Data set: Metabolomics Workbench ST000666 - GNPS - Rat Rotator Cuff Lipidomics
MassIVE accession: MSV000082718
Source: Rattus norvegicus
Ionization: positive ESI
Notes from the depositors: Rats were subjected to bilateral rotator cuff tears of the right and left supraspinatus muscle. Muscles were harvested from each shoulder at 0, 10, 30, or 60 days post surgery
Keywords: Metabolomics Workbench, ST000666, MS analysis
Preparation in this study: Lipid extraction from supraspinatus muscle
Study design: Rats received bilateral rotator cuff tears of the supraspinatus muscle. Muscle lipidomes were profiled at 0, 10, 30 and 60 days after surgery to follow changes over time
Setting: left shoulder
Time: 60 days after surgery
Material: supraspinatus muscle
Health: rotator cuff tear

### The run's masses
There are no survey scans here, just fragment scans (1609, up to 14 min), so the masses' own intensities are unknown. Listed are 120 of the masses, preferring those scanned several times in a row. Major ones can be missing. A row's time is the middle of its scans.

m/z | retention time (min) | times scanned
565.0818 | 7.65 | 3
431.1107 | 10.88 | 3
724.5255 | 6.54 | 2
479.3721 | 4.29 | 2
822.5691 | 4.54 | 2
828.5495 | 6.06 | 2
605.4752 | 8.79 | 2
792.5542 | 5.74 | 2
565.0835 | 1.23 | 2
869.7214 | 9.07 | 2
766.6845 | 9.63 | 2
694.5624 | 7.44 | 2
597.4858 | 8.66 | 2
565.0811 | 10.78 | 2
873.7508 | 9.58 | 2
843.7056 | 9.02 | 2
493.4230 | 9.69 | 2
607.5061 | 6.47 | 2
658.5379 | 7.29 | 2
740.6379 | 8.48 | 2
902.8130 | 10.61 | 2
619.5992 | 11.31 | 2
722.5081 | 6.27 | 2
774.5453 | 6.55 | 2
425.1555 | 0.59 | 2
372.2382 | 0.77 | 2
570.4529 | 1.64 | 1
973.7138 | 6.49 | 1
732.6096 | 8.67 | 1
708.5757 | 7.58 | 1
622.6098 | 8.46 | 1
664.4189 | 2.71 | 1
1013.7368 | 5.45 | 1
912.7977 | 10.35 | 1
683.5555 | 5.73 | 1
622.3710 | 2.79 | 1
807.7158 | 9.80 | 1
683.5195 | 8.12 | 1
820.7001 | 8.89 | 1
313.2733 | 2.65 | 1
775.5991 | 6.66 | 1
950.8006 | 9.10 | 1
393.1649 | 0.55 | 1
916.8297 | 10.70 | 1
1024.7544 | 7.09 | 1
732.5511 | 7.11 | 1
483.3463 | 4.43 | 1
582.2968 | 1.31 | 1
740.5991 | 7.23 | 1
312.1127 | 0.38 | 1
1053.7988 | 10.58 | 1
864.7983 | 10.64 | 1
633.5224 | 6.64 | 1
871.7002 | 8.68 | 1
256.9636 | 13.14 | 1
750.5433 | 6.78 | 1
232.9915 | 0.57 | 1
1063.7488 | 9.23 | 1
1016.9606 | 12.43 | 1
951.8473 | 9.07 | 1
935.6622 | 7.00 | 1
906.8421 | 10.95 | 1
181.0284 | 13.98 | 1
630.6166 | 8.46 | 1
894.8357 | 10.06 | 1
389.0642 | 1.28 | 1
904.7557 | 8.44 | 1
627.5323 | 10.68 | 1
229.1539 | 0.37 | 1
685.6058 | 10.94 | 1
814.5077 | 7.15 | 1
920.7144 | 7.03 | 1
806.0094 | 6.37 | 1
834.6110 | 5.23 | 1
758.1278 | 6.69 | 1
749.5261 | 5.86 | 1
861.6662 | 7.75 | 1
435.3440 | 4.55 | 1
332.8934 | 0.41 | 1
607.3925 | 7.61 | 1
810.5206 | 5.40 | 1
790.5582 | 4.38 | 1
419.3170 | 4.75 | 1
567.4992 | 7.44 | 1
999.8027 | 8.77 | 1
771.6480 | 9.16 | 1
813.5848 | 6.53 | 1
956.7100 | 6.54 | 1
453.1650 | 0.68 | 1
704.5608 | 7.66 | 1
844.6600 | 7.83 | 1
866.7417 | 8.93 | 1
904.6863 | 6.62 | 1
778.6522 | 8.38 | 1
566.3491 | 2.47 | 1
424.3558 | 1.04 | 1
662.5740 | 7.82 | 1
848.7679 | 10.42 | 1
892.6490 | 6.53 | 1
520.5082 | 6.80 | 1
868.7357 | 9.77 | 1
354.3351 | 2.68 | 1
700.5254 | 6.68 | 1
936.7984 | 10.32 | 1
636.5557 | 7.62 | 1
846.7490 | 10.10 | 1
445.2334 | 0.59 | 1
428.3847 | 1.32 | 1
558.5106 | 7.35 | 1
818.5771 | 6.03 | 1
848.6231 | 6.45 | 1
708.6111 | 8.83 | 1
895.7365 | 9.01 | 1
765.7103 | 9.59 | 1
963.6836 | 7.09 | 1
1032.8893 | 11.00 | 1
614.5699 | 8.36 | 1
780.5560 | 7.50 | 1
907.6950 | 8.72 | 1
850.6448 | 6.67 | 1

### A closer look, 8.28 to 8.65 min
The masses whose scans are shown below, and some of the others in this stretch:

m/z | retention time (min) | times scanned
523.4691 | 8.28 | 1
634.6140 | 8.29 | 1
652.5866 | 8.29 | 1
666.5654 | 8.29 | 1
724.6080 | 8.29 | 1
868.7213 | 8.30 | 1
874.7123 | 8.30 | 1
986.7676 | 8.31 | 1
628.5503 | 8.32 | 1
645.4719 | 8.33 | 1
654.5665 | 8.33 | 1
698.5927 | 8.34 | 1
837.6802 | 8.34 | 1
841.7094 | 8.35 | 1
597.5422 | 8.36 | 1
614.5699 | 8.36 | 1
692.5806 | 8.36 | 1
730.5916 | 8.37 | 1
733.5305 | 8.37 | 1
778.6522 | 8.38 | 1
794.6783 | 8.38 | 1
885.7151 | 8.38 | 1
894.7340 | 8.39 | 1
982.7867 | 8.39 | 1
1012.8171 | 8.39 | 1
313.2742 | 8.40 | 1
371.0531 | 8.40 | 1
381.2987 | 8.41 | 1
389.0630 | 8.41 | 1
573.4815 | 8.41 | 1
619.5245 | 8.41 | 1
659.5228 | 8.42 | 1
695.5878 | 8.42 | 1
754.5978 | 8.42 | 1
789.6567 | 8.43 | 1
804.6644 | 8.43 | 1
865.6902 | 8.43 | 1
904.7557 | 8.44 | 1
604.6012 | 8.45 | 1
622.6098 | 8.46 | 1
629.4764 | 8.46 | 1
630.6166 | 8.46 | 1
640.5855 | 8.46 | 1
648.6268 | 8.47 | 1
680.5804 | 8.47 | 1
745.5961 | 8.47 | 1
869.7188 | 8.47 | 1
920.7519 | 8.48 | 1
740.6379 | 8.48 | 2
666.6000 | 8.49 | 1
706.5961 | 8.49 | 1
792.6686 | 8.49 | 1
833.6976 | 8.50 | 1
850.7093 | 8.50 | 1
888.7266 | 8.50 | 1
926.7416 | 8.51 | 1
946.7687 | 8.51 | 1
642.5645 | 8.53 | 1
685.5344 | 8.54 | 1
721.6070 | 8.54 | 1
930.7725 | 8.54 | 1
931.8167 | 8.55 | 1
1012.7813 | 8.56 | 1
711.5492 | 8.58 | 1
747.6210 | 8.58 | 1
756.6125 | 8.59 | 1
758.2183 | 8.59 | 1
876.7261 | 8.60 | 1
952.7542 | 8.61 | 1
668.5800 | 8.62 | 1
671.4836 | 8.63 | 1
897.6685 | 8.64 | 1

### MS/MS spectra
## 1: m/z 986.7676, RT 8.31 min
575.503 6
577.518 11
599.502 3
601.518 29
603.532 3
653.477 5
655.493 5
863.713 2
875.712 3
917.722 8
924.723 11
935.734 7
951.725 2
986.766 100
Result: Tentative composition C59H104NO10+.
Peak formulas, by exact mass:
  m/z 575.503 C37H67O4+
  m/z 577.518 C37H69O4+
  m/z 599.502 C39H67O4+
  m/z 601.518 C39H69O4+
  m/z 603.532 C39H71O4+
  m/z 653.477 C41H65O6+
  m/z 655.493 C41H67O6+
  m/z 863.713 C56H95O6+ (loss of C3H9NO4)
  m/z 875.712 C57H95O6+
  m/z 924.723 C57H98NO8+ (loss of C2H6O2)
  m/z 951.725 C59H99O9+ (loss of H2O + NH3)
  m/z 986.766 C59H104NO10+ precursor

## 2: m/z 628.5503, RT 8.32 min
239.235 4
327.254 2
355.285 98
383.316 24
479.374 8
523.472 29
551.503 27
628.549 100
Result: Composition C37H74NO6+; not identified further. Likely class: Glycerolipids.
Peak formulas, by exact mass:
  m/z 355.285 C21H39O4+
  m/z 383.316 C23H43O4+
  m/z 523.472 C33H63O4+ (loss of C4H11NO2)
  m/z 551.503 C35H67O4+ (loss of C2H7NO2)
  m/z 628.549 C37H74NO6+ precursor

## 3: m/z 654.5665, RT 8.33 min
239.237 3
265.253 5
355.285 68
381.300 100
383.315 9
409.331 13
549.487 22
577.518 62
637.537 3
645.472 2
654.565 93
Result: Composition C39H76NO6+; not identified further.
Peak formulas, by exact mass:
  m/z 265.253 C18H33O+
  m/z 355.285 C21H39O4+
  m/z 381.300 C23H41O4+
  m/z 383.315 C23H43O4+
  m/z 409.331 C25H45O4+
  m/z 549.487 C35H65O4+ (loss of C4H11NO2)
  m/z 577.518 C37H69O4+ (loss of C2H7NO2)
  m/z 654.565 C39H76NO6+ precursor

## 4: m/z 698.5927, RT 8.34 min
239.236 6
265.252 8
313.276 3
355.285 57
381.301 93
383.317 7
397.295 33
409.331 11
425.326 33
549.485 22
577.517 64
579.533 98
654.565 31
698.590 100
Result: Tentative formulas, best first: C41H80NO7+ 0.70. If right, neutral C41H79NO7, [M+H]+. Under C41H80NO7+: assigned ions: 654.565 C39H76NO6+, 579.533 C37H71O4+, 577.517 C37H69O4+, 549.485 C35H65O4+, 425.326 C25H45O5+, 409.331 C25H45O4+, 397.295 C23H41O5+, 383.317 C23H43O4+, 381.301 C23H41O4+, 355.285 C21H39O4+, 265.252 C18H33O+, 239.236 C16H31O+. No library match.

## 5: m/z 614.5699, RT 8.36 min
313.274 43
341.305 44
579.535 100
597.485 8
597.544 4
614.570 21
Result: Lipid: DG 16:0_18:0 (C37H72O5, [M+NH4]+).
Peak formulas, by exact mass:
  m/z 313.274 C19H37O3+
  m/z 341.305 C21H41O3+
  m/z 579.535 C37H71O4+ (loss of H2O + NH3)
  m/z 597.544 C37H73O5+ (loss of NH3)
  m/z 614.570 C37H76NO5+ precursor

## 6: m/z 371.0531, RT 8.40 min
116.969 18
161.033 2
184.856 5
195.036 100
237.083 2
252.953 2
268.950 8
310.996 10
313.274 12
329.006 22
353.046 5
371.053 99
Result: Reads as metal adduct ion.

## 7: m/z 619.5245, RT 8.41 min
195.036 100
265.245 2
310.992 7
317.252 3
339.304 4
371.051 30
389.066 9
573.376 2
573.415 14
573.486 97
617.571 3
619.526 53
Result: Comes out with scan 5, and the two masses fit one molecule, C37H72O5, as [M+NH4]+ there and [M+Na]+ here. So this ion is probably C37H72NaO5+.

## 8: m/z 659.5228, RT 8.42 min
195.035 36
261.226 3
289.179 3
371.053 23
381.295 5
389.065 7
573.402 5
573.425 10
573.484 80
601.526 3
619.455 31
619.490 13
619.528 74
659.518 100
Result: Tentative composition C39H72NaO6+.
Peak formulas, by exact mass:
  m/z 381.295 C21H42NaO4+
  m/z 659.518 C39H72NaO6+ precursor

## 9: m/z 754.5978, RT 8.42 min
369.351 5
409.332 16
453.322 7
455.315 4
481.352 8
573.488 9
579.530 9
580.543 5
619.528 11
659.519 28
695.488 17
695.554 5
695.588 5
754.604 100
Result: Tentative composition C47H80NO6+. This scan alone may not settle the call.
Peak formulas, by exact mass:
  m/z 369.351 C27H45+
  m/z 409.332 C25H45O4+
  m/z 453.322 C26H45O6+
  m/z 455.315 C29H43O4+
  m/z 481.352 C28H49O6+
  m/z 573.488 C37H65O4+ (loss of C10H15NO2)
  m/z 754.604 C47H80NO6+ precursor

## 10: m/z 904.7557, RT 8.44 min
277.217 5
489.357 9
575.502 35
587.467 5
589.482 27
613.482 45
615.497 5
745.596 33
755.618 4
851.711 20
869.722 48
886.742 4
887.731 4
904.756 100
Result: Likely formula C55H98O8 ([M+NH4]+, ion C55H102NO8+).
Peak formulas, by exact mass:
  m/z 277.217 C18H29O2+
  m/z 489.357 C30H49O5+
  m/z 575.502 C37H67O4+
  m/z 587.467 C37H63O5+
  m/z 589.482 C37H65O5+
  m/z 615.497 C39H67O5+
  m/z 745.596 C46H81O7+ (loss of C9H21NO)
  m/z 851.711 C55H95O6+ (loss of 2 H2O + NH3)
  m/z 869.722 C55H97O7+ (loss of H2O + NH3)
  m/z 887.731 C55H99O8+ (loss of NH3)
  m/z 904.756 C55H102NO8+ precursor

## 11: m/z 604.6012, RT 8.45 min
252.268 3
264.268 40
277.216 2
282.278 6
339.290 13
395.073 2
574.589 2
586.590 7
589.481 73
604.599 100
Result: Tentative composition C40H78NO2+.

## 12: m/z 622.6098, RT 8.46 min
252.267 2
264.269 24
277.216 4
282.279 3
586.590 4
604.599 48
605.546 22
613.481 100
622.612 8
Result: Tentative composition C40H80NO3+. Much of the strong signal is not assigned to this ion.

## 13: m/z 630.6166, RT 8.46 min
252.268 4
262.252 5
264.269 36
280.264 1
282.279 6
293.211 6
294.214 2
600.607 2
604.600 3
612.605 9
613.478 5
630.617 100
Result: Composition C42H80NO2+; not identified further. Likely class: Sphingolipids.
Peak formulas, by exact mass:
  m/z 252.268 C17H34N+
  m/z 262.252 C18H32N+
  m/z 264.269 C18H34N+
  m/z 282.279 C18H36NO+
  m/z 600.607 C41H78NO+ (loss of CH2O)
  m/z 604.600 C40H78NO2+ (loss of C2H2)
  m/z 612.605 C42H78NO+ (loss of H2O)
  m/z 630.617 C42H80NO2+ precursor

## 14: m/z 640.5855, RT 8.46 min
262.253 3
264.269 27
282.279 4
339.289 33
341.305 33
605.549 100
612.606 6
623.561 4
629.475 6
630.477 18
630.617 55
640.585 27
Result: Composition C39H78NO5+; not identified further.
Peak formulas, by exact mass:
  m/z 264.269 C18H34N+
  m/z 282.279 C18H36NO+
  m/z 339.289 C21H39O3+
  m/z 341.305 C21H41O3+
  m/z 605.549 C39H73O4+ (loss of H2O + NH3)
  m/z 623.561 C39H75O5+ (loss of NH3)
  m/z 640.585 C39H78NO5+ precursor

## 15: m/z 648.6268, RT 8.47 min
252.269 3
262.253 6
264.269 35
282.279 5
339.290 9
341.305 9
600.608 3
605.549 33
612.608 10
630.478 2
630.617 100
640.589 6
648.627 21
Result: ceramide; Cer 18:1;O2/24:1; C42H81NO3; [M+H]+.
Peak formulas, by exact mass:
  m/z 262.253 C18H32N+
  m/z 264.269 C18H34N+
  m/z 282.279 C18H36NO+
  m/z 339.290 C21H39O3+
  m/z 341.305 C21H41O3+
  m/z 612.608 C42H78NO+ (loss of 2 H2O)
  m/z 630.617 C42H80NO2+ (loss of H2O)
  m/z 648.627 C42H82NO3+ precursor

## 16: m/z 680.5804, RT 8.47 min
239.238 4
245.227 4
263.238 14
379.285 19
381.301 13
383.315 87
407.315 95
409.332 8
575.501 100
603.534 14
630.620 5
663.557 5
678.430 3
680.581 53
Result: Likely formula C41H74O6 ([M+NH4]+, ion C41H78NO6+). Likely class: Glycerolipids.
Peak formulas, by exact mass:
  m/z 245.227 C18H29+
  m/z 263.238 C18H31O+
  m/z 379.285 C23H39O4+
  m/z 381.301 C23H41O4+
  m/z 383.315 C23H43O4+
  m/z 407.315 C25H43O4+
  m/z 409.332 C25H45O4+
  m/z 575.501 C37H67O4+ (loss of C4H11NO2)
  m/z 603.534 C39H71O4+ (loss of C2H7NO2)
  m/z 663.557 C41H75O6+ (loss of NH3)
  m/z 680.581 C41H78NO6+ precursor

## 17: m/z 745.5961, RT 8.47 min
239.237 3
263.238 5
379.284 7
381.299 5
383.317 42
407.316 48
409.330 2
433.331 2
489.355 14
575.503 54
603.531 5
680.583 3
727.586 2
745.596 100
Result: Tentative formulas, best first: C46H81O7+ 0.88; C41H81N2O9+ 0.12. If right, neutral C46H80O7, [M+H]+. Under C46H81O7+: assigned ions: 603.531 C39H71O4+, 575.503 C37H67O4+, 489.355 C30H49O5+, 409.330 C25H45O4+, 407.316 C25H43O4+, 383.317 C23H43O4+, 381.299 C23H41O4+, 379.284 C23H39O4+, 263.238 C18H31O+, 239.237 C16H31O+. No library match.

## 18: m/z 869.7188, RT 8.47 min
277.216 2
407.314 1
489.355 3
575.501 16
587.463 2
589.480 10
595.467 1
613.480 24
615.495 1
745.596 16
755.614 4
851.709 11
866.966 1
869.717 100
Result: Elutes with scan 10, and together they fit one molecule, C55H98O8, as [M+NH4]+ there and [M+H-H2O]+ here. So this ion is probably C55H97O7+.
Peak formulas, by exact mass:
  m/z 277.216 C18H29O2+
  m/z 407.314 C25H43O4+
  m/z 489.355 C30H49O5+
  m/z 575.501 C37H67O4+
  m/z 587.463 C37H63O5+
  m/z 589.480 C37H65O5+
  m/z 613.480 C39H65O5+
  m/z 615.495 C39H67O5+
  m/z 745.596 C46H81O7+ (loss of C9H16)
  m/z 755.614 C48H83O6+ (loss of C7H14O)
  m/z 851.709 C55H95O6+ (loss of H2O)
  m/z 869.717 C55H97O7+ precursor

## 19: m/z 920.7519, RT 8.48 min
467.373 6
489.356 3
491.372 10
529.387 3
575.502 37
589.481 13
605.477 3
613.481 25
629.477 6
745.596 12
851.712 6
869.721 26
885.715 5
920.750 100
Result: Tentative composition C55H102NO9+.
Peak formulas, by exact mass:
  m/z 467.373 C28H51O5+
  m/z 489.356 C30H49O5+
  m/z 491.372 C30H51O5+
  m/z 575.502 C37H67O4+
  m/z 589.481 C37H65O5+
  m/z 605.477 C37H65O6+
  m/z 745.596 C46H81O7+ (loss of C9H21NO2)
  m/z 885.715 C55H97O8+ (loss of H2O + NH3)
  m/z 920.750 C55H102NO9+ precursor

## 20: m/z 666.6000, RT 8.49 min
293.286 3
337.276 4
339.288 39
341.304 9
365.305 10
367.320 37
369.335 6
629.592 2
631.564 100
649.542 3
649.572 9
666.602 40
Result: The fragments point to diacylglycerol: DG 18:1_20:1, C41H76O5, [M+NH4]+.
Peak formulas, by exact mass:
  m/z 339.288 C21H39O3+
  m/z 341.304 C21H41O3+
  m/z 365.305 C23H41O3+
  m/z 367.320 C23H43O3+
  m/z 369.335 C23H45O3+
  m/z 631.564 C41H75O4+ (loss of H2O + NH3)
  m/z 649.572 C41H77O5+ (loss of NH3)
  m/z 666.602 C41H80NO5+ precursor

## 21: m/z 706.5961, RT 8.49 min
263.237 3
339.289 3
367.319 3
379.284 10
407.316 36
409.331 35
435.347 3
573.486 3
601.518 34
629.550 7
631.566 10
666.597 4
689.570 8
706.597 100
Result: [M+NH4]+ of TG 40:3, C43H76O6 (rule-based lipid annotation).
Peak formulas, by exact mass:
  m/z 263.237 C18H31O+
  m/z 339.289 C21H39O3+
  m/z 367.319 C23H43O3+
  m/z 379.284 C23H39O4+
  m/z 407.316 C25H43O4+
  m/z 409.331 C25H45O4+
  m/z 435.347 C27H47O4+
  m/z 573.486 C37H65O4+ (loss of C6H15NO2)
  m/z 601.518 C39H69O4+ (loss of C4H11NO2)
  m/z 629.550 C41H73O4+ (loss of C2H7NO2)
  m/z 631.566 C41H75O4+ (loss of C2H5NO2)
  m/z 689.570 C43H77O6+ (loss of NH3)
  m/z 706.597 C43H80NO6+ precursor

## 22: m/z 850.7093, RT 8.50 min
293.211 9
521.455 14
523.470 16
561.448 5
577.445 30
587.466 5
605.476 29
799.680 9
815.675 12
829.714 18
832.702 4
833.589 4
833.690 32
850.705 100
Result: Precursor loses NH3 to 833.690, H2O to 832.702, H2O + NH3 to 815.675. No formula scored well. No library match.

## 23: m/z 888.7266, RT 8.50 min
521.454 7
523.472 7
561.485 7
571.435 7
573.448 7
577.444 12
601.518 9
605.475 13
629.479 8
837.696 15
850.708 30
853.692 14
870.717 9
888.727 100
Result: Precursor loses H2O to 870.717, H2O + NH3 to 853.692. No formula scored well. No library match.

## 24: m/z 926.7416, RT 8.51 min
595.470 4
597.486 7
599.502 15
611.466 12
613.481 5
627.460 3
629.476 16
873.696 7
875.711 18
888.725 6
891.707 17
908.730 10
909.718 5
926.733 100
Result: Precursor loses NH3 to 909.718, H2O to 908.730, H2O + NH3 to 891.707. No formula scored well. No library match.

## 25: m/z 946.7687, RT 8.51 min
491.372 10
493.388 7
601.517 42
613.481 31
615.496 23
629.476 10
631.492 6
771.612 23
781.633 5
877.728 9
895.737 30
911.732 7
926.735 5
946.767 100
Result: Tentative composition C57H104NO9+.
Peak formulas, by exact mass:
  m/z 491.372 C30H51O5+
  m/z 493.388 C30H53O5+
  m/z 601.517 C39H69O4+
  m/z 613.481 C39H65O5+
  m/z 615.496 C39H67O5+
  m/z 629.476 C39H65O6+
  m/z 631.492 C39H67O6+
  m/z 771.612 C48H83O7+ (loss of C9H21NO2)
  m/z 911.732 C57H99O8+ (loss of H2O + NH3)
  m/z 946.767 C57H104NO9+ precursor

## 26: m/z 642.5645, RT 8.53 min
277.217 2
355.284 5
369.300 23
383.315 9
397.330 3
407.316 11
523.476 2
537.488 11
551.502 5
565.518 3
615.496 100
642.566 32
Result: Tentative composition C38H76NO6+. Much of the strong signal is not assigned to this ion.

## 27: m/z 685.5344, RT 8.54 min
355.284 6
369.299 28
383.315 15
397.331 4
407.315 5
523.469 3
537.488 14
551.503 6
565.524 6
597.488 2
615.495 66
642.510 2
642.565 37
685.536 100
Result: Comes out with scan 16, and together they fit one molecule, C41H74O6, as [M+NH4]+ there and [M+Na]+ here. That would make the ion C41H74NaO6+.
Peak formulas, by exact mass:
  m/z 565.524 C36H69O4+ (loss of C5H5NaO2)
  m/z 685.536 C41H74NaO6+ precursor

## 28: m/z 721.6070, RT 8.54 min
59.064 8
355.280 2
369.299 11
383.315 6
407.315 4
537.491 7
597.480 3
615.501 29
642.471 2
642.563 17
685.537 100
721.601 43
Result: Composition C43H81N2O6+; not identified further. Another ion of the same compound would help confirm this. Much of the strong signal is not assigned to this ion.

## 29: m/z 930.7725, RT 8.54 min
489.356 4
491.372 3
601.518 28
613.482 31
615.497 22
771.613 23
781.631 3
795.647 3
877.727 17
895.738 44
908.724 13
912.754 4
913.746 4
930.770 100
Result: Likely formula C57H100O8 ([M+NH4]+, ion C57H104NO8+).
Peak formulas, by exact mass:
  m/z 489.356 C30H49O5+
  m/z 491.372 C30H51O5+
  m/z 601.518 C39H69O4+
  m/z 613.482 C39H65O5+
  m/z 615.497 C39H67O5+
  m/z 771.613 C48H83O7+ (loss of C9H21NO)
  m/z 877.727 C57H97O6+ (loss of 2 H2O + NH3)
  m/z 895.738 C57H99O7+ (loss of H2O + NH3)
  m/z 913.746 C57H101O8+ (loss of NH3)
  m/z 930.770 C57H104NO8+ precursor

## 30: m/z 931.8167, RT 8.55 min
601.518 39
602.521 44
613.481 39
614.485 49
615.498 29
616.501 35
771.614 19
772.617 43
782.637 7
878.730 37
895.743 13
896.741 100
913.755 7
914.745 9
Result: Tentative composition C54H112N2O7P+.

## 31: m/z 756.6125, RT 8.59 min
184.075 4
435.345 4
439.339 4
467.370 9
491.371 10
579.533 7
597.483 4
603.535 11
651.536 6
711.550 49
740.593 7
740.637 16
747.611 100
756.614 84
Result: Tentative composition C47H82NO6+. This scan alone may not settle the call.

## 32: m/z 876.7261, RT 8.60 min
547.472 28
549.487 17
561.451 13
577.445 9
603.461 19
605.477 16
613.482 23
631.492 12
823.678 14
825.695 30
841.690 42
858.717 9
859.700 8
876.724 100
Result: Tentative composition C53H98NO8+.
Peak formulas, by exact mass:
  m/z 547.472 C35H63O4+
  m/z 549.487 C35H65O4+
  m/z 561.451 C35H61O5+
  m/z 577.445 C35H61O6+
  m/z 603.461 C37H63O6+
  m/z 605.477 C37H65O6+
  m/z 631.492 C39H67O6+
  m/z 823.678 C53H91O6+ (loss of 2 H2O + NH3)
  m/z 841.690 C53H93O7+ (loss of H2O + NH3)
  m/z 858.717 C53H96NO7+ (loss of H2O)
  m/z 859.700 C53H95O8+ (loss of NH3)
  m/z 876.724 C53H98NO8+ precursor

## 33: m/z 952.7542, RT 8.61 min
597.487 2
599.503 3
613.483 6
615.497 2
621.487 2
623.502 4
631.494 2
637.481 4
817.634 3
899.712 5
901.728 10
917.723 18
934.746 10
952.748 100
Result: Precursor loses H2O to 934.746, H2O + NH3 to 917.723. No formula scored well. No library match.

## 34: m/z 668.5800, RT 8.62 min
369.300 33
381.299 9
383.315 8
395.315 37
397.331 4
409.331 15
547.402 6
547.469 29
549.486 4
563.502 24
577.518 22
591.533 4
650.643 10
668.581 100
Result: Tentative composition C40H78NO6+.
Peak formulas, by exact mass:
  m/z 369.300 C22H41O4+
  m/z 381.299 C23H41O4+
  m/z 383.315 C23H43O4+
  m/z 395.315 C24H43O4+
  m/z 397.331 C24H45O4+
  m/z 409.331 C25H45O4+
  m/z 549.486 C35H65O4+ (loss of C5H13NO2)
  m/z 563.502 C36H67O4+ (loss of C4H11NO2)
  m/z 577.518 C37H69O4+ (loss of C3H9NO2)
  m/z 591.533 C38H71O4+ (loss of C2H7NO2)
  m/z 668.581 C40H78NO6+ precursor

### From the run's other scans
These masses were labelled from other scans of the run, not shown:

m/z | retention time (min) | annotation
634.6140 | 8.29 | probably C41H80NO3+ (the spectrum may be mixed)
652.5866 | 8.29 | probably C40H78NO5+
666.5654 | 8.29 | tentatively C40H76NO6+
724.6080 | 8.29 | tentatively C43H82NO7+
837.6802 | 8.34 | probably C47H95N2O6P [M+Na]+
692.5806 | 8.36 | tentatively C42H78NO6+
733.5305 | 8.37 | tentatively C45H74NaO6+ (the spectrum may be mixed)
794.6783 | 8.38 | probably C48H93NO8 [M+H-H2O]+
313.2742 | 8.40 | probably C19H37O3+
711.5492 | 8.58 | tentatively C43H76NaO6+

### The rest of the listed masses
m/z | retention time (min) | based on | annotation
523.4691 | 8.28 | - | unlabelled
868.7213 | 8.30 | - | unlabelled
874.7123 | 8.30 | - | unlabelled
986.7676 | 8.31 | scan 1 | tentatively C59H104NO10+
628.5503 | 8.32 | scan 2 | C37H74NO6+
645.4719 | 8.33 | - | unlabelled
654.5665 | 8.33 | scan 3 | C39H76NO6+
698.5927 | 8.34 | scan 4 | unlabelled
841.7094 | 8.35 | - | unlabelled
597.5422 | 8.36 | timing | probably [M+H]+ of the molecule that gives 614.5699 (DG 16:0_18:0)
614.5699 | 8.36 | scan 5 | DG 16:0_18:0, C37H72O5 [M+NH4]+
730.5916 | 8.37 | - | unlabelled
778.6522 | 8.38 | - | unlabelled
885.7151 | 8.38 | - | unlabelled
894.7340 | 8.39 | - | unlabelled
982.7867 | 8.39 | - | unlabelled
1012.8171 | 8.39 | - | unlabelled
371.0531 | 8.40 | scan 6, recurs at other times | probably a metal adduct ion (perhaps background, or a peak's tail)
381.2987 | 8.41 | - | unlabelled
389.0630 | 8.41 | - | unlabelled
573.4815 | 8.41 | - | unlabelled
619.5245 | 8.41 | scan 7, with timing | probably [M+Na]+ of the molecule that gives 614.5699 (DG 16:0_18:0)
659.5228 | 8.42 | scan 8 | tentatively C39H72NaO6+
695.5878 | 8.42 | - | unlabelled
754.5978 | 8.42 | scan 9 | tentatively C47H80NO6+
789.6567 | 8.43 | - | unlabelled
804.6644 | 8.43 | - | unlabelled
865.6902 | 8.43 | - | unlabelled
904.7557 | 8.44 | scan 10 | probably C55H98O8 [M+NH4]+
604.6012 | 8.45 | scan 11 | tentatively C40H78NO2+
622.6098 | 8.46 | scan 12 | tentatively C40H80NO3+ (the spectrum may be mixed)
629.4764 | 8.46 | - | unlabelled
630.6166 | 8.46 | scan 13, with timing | probably [M+H-H2O]+ of the molecule that gives 648.6268 (Cer 18:1;O2/24:1)
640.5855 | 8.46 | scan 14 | C39H78NO5+
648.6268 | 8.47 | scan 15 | Cer 18:1;O2/24:1, C42H81NO3 [M+H]+
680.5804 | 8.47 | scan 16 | probably C41H74O6 [M+NH4]+
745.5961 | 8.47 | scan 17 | unlabelled
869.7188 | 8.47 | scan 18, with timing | probably [M+H-H2O]+ of the molecule that gives 904.7557 (C55H98O8)
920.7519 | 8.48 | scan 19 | tentatively C55H102NO9+
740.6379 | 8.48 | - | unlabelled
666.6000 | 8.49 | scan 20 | DG 18:1_20:1, C41H76O5 [M+NH4]+
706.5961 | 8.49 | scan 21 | TG 40:3, C43H76O6 [M+NH4]+
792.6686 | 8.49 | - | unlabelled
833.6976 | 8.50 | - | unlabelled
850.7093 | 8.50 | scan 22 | unlabelled
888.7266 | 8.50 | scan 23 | unlabelled
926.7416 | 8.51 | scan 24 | unlabelled
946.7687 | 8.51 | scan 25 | tentatively C57H104NO9+
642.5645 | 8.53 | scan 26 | tentatively C38H76NO6+ (the spectrum may be mixed)
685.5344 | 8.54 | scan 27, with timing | probably [M+Na]+ of the molecule that gives 680.5804 (C41H74O6)
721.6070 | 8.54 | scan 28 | probably C43H81N2O6+ (the spectrum may be mixed)
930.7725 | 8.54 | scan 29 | probably C57H100O8 [M+NH4]+
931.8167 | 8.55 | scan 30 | tentatively C54H112N2O7P+
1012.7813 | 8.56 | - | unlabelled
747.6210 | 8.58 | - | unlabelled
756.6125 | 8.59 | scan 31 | tentatively C47H82NO6+
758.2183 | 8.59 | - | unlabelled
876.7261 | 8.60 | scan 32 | tentatively C53H98NO8+
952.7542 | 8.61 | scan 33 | unlabelled
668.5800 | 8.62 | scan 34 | tentatively C40H78NO6+
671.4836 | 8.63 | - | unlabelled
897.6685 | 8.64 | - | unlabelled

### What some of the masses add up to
- At 8.36 min, 3 masses probably come from one molecule, DG 16:0_18:0 (C37H72O5): 614.5699 [M+NH4]+, 597.5422 [M+H]+ and 619.5245 [M+Na]+.
- At 8.44 min, 2 masses probably come from one molecule, C55H98O8: 904.7557 [M+NH4]+ and 869.7188 [M+H-H2O]+.
- At 8.47 min, 2 masses probably come from one molecule, Cer 18:1;O2/24:1 (C42H81NO3): 648.6268 [M+H]+ and 630.6166 [M+H-H2O]+.
- At 8.47 min, 2 masses probably come from one molecule, C41H74O6: 680.5804 [M+NH4]+ and 685.5344 [M+Na]+.